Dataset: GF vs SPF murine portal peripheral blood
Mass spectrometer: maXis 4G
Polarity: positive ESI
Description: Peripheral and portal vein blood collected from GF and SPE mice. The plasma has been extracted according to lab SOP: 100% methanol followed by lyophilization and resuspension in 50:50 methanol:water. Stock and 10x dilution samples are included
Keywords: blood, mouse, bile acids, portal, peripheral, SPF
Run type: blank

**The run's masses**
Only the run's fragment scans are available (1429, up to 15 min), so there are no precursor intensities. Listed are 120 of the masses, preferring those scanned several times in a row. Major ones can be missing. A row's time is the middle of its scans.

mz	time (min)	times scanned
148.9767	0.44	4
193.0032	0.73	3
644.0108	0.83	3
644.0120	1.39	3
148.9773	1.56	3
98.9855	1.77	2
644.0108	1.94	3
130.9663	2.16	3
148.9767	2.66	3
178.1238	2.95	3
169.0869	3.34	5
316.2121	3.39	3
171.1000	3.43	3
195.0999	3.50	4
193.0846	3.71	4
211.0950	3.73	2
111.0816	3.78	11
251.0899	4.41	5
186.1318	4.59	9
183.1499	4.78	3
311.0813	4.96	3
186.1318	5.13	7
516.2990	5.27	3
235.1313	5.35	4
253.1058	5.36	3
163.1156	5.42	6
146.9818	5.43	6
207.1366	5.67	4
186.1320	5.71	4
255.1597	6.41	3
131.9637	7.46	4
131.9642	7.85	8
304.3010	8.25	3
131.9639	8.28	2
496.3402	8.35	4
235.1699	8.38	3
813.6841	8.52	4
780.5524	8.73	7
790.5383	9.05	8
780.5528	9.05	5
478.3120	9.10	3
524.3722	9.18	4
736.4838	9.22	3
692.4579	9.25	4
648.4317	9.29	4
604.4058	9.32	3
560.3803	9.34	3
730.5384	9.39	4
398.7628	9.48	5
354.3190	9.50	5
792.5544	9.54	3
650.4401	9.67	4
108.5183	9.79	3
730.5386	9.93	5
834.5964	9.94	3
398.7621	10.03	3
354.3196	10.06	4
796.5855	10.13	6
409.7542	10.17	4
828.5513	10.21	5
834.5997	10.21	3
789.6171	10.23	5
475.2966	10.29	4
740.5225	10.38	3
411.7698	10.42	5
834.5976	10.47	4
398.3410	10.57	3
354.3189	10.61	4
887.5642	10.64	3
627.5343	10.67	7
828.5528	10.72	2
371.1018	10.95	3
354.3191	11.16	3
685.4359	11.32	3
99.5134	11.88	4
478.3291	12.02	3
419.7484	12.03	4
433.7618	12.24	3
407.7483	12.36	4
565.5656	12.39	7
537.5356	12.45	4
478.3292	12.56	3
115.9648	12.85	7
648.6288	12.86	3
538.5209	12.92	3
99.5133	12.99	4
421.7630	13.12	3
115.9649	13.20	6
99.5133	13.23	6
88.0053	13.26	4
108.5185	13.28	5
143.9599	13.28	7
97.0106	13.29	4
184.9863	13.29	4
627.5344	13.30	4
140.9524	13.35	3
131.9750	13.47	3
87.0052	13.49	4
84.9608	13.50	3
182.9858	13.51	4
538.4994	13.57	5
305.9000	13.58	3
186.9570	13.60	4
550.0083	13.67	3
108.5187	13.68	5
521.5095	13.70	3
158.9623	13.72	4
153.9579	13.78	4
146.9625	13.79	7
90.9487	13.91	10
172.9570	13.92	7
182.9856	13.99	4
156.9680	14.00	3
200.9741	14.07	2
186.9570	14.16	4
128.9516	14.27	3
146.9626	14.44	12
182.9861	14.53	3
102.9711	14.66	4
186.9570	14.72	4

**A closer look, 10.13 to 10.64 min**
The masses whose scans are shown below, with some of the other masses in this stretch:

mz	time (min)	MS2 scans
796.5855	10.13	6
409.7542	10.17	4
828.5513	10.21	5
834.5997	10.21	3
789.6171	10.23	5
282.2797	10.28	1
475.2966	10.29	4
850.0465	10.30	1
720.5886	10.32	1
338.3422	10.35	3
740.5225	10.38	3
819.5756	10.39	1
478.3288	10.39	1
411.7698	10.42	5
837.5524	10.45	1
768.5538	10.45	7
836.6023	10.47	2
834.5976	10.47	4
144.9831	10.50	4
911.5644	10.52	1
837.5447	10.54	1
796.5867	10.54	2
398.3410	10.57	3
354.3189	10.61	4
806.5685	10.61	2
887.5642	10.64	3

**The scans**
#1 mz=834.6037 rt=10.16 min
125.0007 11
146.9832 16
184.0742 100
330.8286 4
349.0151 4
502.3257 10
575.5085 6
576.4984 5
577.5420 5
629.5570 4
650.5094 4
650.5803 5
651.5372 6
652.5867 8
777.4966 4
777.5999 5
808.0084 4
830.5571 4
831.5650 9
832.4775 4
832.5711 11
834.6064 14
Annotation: Lipid PC 40:6 (C48H84NO8P, [M+H]+); chains and positions are not fixed. Estimated probability 0.91.
Annotated peaks:
  125.0007 C2H6O4P+
  184.0742 C5H15NO4P+
  502.3257 C30H47O4P+•
  575.5085 C37H67O4+
  834.6064 C48H85NO8P+ precursor

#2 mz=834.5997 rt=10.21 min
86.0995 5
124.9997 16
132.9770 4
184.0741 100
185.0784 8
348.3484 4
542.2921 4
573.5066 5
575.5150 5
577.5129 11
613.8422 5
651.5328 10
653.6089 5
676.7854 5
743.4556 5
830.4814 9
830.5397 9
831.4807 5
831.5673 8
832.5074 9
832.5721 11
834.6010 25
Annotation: PC 40:6, C48H84NO8P, [M+H]+; phosphatidylcholine by its class-specific fragments.
Annotated peaks:
  124.9997 C2H6O4P+
  184.0741 C5H15NO4P+
  542.2921 C27H45NO8P+
  653.6089 C41H81O5+
  834.6010 C48H85NO8P+ precursor

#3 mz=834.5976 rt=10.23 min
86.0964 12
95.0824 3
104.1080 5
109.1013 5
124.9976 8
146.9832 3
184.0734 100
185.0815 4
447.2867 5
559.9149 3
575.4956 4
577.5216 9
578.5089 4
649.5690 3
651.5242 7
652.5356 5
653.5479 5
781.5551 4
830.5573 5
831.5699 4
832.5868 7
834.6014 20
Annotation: Ion C48H85NO8P+, likely [M+H]+ of C48H84NO8P; structure open. Estimated probability 0.75. Class: Glycerophospholipids.
Annotated peaks:
  86.0964 C5H12N+
  104.1080 C5H14NO+
  109.1013 C8H13+
  184.0734 C5H15NO4P+
  577.5216 C37H69O4+
  652.5356 C42H70NO4+
  834.6014 C48H85NO8P+ precursor

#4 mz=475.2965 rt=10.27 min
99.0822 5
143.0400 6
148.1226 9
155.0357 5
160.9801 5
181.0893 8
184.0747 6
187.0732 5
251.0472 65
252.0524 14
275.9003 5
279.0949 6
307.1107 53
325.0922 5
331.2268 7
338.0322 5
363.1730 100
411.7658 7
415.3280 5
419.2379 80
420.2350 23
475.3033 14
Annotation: Tentatively bis(2,4-ditert-butylphenyl) hydrogen phosphate, CC(C)(C)c1ccc(OP(=O)(O)Oc2ccc(C(C)(C)C)cc2C(C)(C)C)c(C(C)(C)C)c1 (C28H43O4P, [M+H]+). Estimated probability 0.53.
Annotated peaks:
  251.0472 C12H12O4P+
  307.1107 C16H20O4P+
  363.1730 C20H28O4P+
  419.2379 C24H36O4P+ (C4H8 lost)
  475.3033 C28H44O4P+ precursor
Ranked candidates for C28H43O4P [M+H]+:
  bis(2,4-ditert-butylphenyl) hydrogen phosphate, CC(C)(C)c1ccc(OP(=O)(O)Oc2ccc(C(C)(C)C)cc2C(C)(C)C)c(C(C)(C)C)c1, p=0.53
  something else, p=0.47

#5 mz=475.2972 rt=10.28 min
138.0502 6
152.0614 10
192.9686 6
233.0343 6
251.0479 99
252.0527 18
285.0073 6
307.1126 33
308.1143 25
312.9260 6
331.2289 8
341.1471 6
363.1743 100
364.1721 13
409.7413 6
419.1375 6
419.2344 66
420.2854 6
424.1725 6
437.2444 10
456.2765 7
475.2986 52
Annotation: Ion formula probably C28H44O4P+. A better scan would help confirm this. Estimated probability 0.86.
Annotated peaks:
  251.0479 C12H12O4P+
  307.1126 C16H20O4P+
  363.1743 C20H28O4P+
  475.2986 C28H44O4P+ precursor
Ranked candidates for C28H43O4P [M+H]+:
  CC(C)(C)CC(C)(C)c1ccc(OP(=O)(O)Oc2ccc(C(C)(C)CC(C)(C)C)cc2)cc1, p=0.11
  bis(2,4-ditert-butylphenyl) hydrogen phosphate, CC(C)(C)c1ccc(OP(=O)(O)Oc2ccc(C(C)(C)C)cc2C(C)(C)C)c(C(C)(C)C)c1, p=0.04
  2-hexyldecyl diphenyl phosphate, CCCCCCCCC(CCCCCC)COP(=O)(Oc1ccccc1)Oc1ccccc1, p=0.04
  something else, p=0.81

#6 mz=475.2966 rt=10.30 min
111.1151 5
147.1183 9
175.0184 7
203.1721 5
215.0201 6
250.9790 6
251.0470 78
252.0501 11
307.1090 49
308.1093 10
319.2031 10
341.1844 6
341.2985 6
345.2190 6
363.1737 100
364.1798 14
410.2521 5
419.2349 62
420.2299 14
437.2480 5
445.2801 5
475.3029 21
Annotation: Ion C28H44O4P+, likely [M+H]+ of C28H43O4P; structure open. Estimated probability 0.85. Class: Organic phosphoric acids and derivatives.
Annotated peaks:
  147.1183 C11H15+
  251.0470 C12H12O4P+
  363.1737 C20H28O4P+
  419.2349 C24H36O4P+ (C4H8 lost)
  475.3029 C28H44O4P+ precursor

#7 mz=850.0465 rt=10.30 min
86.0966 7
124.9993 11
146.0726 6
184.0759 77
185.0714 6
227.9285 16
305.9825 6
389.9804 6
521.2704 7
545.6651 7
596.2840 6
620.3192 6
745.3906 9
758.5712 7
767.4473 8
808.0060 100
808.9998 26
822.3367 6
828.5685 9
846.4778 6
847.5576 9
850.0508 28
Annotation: Neutral losses: C3H6 to 808.0060. No confident formula. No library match.

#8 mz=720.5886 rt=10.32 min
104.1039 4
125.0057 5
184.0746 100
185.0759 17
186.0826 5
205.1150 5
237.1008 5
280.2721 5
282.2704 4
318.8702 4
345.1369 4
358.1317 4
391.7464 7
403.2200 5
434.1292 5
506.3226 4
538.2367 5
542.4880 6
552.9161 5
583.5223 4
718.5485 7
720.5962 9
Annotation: Lipid: PC O-32:0 (C40H82NO7P, [M+H]+).
Annotated peaks:
  184.0746 C5H15NO4P+
  583.5223 C36H72O3P+
  720.5962 C40H83NO7P+ precursor

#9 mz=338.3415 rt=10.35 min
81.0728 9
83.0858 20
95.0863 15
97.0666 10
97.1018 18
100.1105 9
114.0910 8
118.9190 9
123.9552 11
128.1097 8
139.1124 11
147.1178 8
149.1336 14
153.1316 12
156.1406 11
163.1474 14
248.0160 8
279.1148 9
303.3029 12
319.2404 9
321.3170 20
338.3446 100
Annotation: Tentatively the lipid FA 22:1 amide (C22H43NO, [M+H]+).

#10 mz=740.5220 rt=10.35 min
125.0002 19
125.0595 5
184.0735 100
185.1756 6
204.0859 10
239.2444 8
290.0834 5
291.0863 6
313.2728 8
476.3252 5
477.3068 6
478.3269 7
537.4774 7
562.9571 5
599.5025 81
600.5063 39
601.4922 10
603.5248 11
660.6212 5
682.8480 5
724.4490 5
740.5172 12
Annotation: Ion formula C41H75NO8P+; adduct and structure open. Estimated probability 0.99. Class: Glycerophospholipids.
Annotated peaks:
  125.0002 C2H6O4P+
  125.0595 C7H9O2+
  184.0735 C5H15NO4P+

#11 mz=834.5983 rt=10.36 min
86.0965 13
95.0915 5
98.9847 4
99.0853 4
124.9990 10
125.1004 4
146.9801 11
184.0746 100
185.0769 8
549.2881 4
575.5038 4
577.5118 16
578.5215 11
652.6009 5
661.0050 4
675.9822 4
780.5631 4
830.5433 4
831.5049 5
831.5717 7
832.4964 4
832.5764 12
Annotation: Probably PC 40:6, C48H84NO8P, as [M+H]+. Estimated probability 0.89.
Annotated peaks:
  86.0965 C5H12N+
  184.0746 C5H15NO4P+
  575.5038 C37H67O4+

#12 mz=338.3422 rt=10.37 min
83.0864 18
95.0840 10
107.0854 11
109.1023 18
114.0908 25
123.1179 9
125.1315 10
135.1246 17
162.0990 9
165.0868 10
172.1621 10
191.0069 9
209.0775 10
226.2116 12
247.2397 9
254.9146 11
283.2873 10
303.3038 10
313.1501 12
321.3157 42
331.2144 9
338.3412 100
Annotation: No confident formula. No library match.

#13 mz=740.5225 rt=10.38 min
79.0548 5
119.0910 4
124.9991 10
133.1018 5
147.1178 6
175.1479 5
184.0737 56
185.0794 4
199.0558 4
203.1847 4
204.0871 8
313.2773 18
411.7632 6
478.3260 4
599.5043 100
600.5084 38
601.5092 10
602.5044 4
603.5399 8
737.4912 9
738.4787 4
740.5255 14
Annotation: Ion formula C41H75NO8P+; adduct and structure open. Estimated probability 1.00. Class: Glycerophospholipids.
Annotated peaks:
  79.0548 C6H7+
  133.1018 C10H13+
  147.1178 C11H15+
  184.0737 C5H15NO4P+
  204.0871 C8H14NO5+
  313.2773 C19H37O3+
  599.5043 C39H67O4+
  603.5399 C39H71O4+
  740.5255 C41H75NO8P+ precursor

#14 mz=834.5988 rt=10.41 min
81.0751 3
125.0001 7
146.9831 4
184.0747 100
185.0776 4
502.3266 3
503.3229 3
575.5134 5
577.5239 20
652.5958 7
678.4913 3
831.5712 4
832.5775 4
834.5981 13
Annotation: Ion C48H85NO8P+, likely [M+H]+ of C48H84NO8P; structure open. Estimated probability 0.92. Class: Glycerophospholipids.
Annotated peaks:
  125.0001 C2H6O4P+
  184.0747 C5H15NO4P+
  577.5239 C37H69O4+
  834.5981 C48H85NO8P+ precursor

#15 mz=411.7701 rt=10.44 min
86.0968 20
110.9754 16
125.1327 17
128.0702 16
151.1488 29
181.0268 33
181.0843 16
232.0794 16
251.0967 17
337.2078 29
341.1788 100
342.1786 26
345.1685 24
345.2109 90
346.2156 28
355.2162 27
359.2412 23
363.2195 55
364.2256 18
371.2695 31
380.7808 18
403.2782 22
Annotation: No confident formula. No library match.

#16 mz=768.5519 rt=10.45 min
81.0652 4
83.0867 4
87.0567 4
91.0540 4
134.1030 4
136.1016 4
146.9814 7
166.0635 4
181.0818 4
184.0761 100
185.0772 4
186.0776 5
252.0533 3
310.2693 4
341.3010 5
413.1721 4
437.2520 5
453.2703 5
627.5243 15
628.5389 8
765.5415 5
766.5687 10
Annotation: Ion formula probably C43H79NO8P+.
Annotated peaks:
  83.0867 C6H11+
  166.0635 C5H13NO3P+
  184.0761 C12H10NO+
  186.0776 C8H12NO4+

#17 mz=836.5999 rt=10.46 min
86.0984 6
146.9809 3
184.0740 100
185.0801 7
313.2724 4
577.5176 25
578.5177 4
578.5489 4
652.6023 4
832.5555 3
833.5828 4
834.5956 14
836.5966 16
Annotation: Tentatively the lipid PC 36:1;O3 (C44H86NO11P, [M+H]+). A better scan would help confirm this. Estimated probability 0.53.
Annotated peaks:
  184.0740 C5H15NO4P+
  578.5177 C36H68NO4+
  836.5966 C44H87NO11P+ precursor

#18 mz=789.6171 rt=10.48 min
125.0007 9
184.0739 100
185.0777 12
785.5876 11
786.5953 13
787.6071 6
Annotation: Tentatively the lipid PC 36:1 (C44H86NO8P, [M+H]+). The selected precursor is its M+1 isotope peak. Estimated probability 0.65.

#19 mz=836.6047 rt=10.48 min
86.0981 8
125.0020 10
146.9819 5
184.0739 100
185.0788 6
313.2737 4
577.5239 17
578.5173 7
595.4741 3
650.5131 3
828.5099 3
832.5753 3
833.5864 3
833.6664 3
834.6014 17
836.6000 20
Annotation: Tentatively the lipid PC 36:1;O3 (C44H86NO11P, [M+H]+). A better scan would help confirm this. Estimated probability 0.53.
Annotated peaks:
  184.0739 C5H15NO4P+
  577.5239 C37H69O4+
  578.5173 C36H68NO4+
  836.6000 C44H87NO11P+ precursor

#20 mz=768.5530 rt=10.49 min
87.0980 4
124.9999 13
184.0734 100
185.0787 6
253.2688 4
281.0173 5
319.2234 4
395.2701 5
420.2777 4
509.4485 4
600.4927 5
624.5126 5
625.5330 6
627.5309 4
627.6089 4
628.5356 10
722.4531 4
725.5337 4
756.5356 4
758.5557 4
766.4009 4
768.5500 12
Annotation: Ion formula C43H79NO8P+; adduct and structure open. Estimated probability 0.99. Class: Glycerophospholipids.
Annotated peaks:
  124.9999 C2H6O4P+
  625.5330 C38H74O4P+
  628.5356 C40H70NO4+
  768.5500 C43H79NO8P+ precursor

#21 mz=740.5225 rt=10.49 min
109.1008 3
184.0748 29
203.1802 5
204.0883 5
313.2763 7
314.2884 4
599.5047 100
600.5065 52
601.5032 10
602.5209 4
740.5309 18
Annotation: Ion formula C41H75NO8P+; adduct and structure open. Estimated probability 1.00.
Annotated peaks:
  184.0748 C5H15NO4P+
  203.1802 C15H23+
  204.0883 C8H14NO5+
  313.2763 C19H37O3+
  599.5047 C39H67O4+
  740.5309 C41H75NO8P+ precursor

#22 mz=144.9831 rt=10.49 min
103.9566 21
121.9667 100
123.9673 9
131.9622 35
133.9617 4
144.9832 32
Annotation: Reads as inorganic or metal-containing ion. Estimated probability 0.80.

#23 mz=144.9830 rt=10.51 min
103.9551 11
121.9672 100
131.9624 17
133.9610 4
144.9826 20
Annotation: Reads as inorganic or metal-containing ion. A better scan would help confirm this. Estimated probability 0.77.

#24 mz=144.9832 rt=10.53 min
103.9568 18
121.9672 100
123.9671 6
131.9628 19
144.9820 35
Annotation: Reads as inorganic or metal-containing ion. Estimated probability 0.80.

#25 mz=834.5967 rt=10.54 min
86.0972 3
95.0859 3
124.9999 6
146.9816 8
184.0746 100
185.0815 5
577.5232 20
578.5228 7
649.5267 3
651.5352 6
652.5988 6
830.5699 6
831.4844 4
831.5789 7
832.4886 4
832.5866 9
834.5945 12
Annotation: Ion C48H85NO8P+, likely [M+H]+ of C48H84NO8P; structure open. Estimated probability 0.92. Class: Glycerophospholipids.
Annotated peaks:
  124.9999 C2H6O4P+
  184.0746 C5H15NO4P+
  185.0815 C9H13O4+
  577.5232 C37H69O4+

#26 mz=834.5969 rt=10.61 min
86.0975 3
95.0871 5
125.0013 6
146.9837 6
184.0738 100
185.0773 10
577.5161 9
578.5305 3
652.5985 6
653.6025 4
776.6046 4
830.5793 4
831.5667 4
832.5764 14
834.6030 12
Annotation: Lipid PC 40:6 (C48H84NO8P, [M+H]+); chains and positions are not fixed. Estimated probability 0.91.
Annotated peaks:
  95.0871 C7H11+
  125.0013 C2H6O4P+
  184.0738 C5H15NO4P+
  834.6030 C48H85NO8P+ precursor

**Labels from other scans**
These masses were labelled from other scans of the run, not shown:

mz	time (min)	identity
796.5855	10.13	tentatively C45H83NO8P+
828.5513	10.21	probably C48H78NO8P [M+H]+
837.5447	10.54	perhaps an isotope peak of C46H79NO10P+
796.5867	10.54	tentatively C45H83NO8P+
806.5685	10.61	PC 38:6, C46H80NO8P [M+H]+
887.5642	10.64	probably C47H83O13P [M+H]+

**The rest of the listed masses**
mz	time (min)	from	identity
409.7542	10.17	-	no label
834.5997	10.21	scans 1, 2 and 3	PC 40:6, C48H84NO8P [M+H]+
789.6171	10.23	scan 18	perhaps an isotope peak of C44H87NO8P+
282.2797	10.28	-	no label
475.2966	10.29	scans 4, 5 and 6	tentatively bis(2,4-ditert-butylphenyl) hydrogen phosphate, C28H43O4P [M+H]+, usually a lab contaminant
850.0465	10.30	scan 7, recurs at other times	no label (perhaps background, or a peak's tail)
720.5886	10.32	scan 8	PC O-32:0, C40H82NO7P [M+H]+
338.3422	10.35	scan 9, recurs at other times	tentatively FA 22:1 amide, C22H43NO [M+H]+, usually a lab contaminant (perhaps background, or a peak's tail)
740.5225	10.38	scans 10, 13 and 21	C41H75NO8P+
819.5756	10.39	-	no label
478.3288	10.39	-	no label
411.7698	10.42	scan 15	no label
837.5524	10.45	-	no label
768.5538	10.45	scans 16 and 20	tentatively C43H79NO8P+
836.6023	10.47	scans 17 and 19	tentatively PC 36:1;O3, C44H86NO11P [M+H]+
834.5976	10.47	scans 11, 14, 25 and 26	likely PC 40:6, C48H84NO8P [M+H]+
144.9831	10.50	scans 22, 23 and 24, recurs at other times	probably an inorganic or metal-containing ion (perhaps background, or a peak's tail)
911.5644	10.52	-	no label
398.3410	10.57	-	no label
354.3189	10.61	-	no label